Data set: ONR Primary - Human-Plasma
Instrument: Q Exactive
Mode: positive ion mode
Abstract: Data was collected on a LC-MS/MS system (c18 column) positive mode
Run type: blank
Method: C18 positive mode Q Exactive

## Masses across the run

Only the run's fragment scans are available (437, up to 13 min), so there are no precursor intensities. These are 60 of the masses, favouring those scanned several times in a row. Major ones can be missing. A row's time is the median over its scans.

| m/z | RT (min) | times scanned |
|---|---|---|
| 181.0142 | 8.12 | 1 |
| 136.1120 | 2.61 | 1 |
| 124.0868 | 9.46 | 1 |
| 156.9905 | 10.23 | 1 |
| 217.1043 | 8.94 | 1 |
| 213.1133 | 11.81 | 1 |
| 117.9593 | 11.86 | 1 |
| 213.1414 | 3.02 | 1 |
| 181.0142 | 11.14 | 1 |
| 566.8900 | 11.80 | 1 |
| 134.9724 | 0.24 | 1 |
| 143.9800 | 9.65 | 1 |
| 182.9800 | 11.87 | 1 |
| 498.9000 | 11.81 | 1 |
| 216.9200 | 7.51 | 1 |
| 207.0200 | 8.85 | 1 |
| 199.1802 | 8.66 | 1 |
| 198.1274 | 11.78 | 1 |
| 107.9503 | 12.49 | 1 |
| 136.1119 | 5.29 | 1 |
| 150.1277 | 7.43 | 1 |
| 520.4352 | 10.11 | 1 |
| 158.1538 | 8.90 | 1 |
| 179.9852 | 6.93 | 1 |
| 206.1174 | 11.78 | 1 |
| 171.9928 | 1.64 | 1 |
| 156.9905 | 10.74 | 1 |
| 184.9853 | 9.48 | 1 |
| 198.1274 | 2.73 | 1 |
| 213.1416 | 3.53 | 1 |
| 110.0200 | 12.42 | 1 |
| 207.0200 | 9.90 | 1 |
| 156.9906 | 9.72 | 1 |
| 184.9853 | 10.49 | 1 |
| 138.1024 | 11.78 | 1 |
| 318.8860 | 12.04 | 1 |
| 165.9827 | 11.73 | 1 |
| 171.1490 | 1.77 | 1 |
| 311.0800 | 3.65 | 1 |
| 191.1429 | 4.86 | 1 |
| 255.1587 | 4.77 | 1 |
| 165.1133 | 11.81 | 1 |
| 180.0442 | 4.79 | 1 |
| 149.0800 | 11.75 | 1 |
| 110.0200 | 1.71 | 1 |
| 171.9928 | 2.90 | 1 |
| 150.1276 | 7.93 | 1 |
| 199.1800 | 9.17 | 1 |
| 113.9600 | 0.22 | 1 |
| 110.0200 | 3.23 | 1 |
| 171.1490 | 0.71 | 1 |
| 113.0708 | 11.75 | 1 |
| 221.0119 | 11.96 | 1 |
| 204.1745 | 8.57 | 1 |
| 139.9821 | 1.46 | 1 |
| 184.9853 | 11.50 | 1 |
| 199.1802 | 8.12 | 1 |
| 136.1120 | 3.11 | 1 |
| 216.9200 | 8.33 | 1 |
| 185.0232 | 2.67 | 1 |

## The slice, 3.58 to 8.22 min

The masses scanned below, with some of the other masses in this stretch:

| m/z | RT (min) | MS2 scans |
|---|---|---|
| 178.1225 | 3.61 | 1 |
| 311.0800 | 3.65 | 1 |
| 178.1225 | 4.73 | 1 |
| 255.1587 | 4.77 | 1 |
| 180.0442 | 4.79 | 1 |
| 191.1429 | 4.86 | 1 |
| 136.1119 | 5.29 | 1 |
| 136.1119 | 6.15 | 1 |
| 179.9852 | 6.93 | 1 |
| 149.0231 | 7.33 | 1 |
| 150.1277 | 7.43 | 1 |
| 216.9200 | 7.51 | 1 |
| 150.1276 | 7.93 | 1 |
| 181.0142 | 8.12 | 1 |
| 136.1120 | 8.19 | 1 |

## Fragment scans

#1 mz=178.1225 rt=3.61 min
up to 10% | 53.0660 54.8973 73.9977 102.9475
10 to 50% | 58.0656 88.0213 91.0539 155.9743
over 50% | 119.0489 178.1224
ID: The ion is C11H16NO+.
Assigned peaks: 58.0656 C3H8N+; 91.0539 C7H7+; 119.0489 C8H7O+; 178.1224 C11H16NO+ (precursor)
Candidates for C11H16NO [M]+, with the chance of each: trimethyl(phenacyl)azanium, C[N+](C)(C)CC(=O)c1ccccc1 (0.23); (3-formylphenyl)methyl-trimethylazanium, C[N+](C)(C)Cc1cccc(C=O)c1 (0.18); (2-formylphenyl)methyl-trimethylazanium, C[N+](C)(C)Cc1ccccc1C=O (0.17); (4-formylphenyl)methyl-trimethylazanium, C[N+](C)(C)Cc1ccc(C=O)cc1 (0.04); not listed (0.38)

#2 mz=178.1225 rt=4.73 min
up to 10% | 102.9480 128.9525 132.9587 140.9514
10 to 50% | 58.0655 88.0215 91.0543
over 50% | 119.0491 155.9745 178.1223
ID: The ion is C11H16NO+.
Assigned peaks: 58.0655 C3H8N+; 91.0543 C7H7+; 119.0491 C8H7O+; 178.1223 C11H16NO+ (precursor)
Candidates for C11H16NO [M]+, with the chance of each: trimethyl(phenacyl)azanium, C[N+](C)(C)CC(=O)c1ccccc1 (0.23); (3-formylphenyl)methyl-trimethylazanium, C[N+](C)(C)Cc1cccc(C=O)c1 (0.18); (2-formylphenyl)methyl-trimethylazanium, C[N+](C)(C)Cc1ccccc1C=O (0.17); (4-formylphenyl)methyl-trimethylazanium, C[N+](C)(C)Cc1ccc(C=O)cc1 (0.04); not listed (0.38)

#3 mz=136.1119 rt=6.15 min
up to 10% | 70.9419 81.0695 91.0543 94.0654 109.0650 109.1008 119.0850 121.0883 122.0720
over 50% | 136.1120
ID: The ion is C9H14N+. Class: Benzene and substituted derivatives.
Assigned peaks: 81.0695 C6H9+; 91.0543 C7H7+; 94.0654 C6H8N+; 109.1008 C8H13+; 119.0850 C9H11+; 121.0883 C8H11N+•; 136.1120 C9H14N+ (precursor)

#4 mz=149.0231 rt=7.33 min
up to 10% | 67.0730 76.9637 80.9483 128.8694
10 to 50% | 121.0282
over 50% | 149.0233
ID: The ion is C8H5O3+.
Assigned peaks: 121.0282 C7H5O2+; 149.0233 C8H5O3+ (precursor)

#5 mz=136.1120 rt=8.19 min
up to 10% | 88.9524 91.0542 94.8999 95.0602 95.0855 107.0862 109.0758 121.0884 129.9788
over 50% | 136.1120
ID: The ion is C9H14N+.
Assigned peaks: 91.0542 C7H7+; 95.0855 C7H11+; 107.0862 C8H11+; 121.0884 C8H11N+•; 136.1120 C9H14N+ (precursor)

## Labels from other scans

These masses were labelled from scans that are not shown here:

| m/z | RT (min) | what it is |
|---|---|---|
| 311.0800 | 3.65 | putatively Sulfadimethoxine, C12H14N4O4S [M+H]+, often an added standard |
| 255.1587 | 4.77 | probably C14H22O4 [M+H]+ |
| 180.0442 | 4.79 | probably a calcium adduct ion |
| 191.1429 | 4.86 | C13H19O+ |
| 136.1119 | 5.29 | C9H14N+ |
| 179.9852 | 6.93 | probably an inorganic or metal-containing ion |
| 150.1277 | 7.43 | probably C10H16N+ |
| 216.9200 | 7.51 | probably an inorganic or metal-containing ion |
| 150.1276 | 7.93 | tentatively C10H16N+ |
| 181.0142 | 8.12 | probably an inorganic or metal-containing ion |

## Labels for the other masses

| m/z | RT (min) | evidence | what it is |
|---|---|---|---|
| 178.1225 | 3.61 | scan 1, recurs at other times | C11H16NO+ (perhaps background, or a peak's tail) |
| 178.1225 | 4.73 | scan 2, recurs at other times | C11H16NO+ (perhaps background, or a peak's tail) |
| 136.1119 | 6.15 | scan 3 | C9H14N+ |
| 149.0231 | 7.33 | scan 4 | C8H5O3+ |
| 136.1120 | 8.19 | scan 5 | C9H14N+ |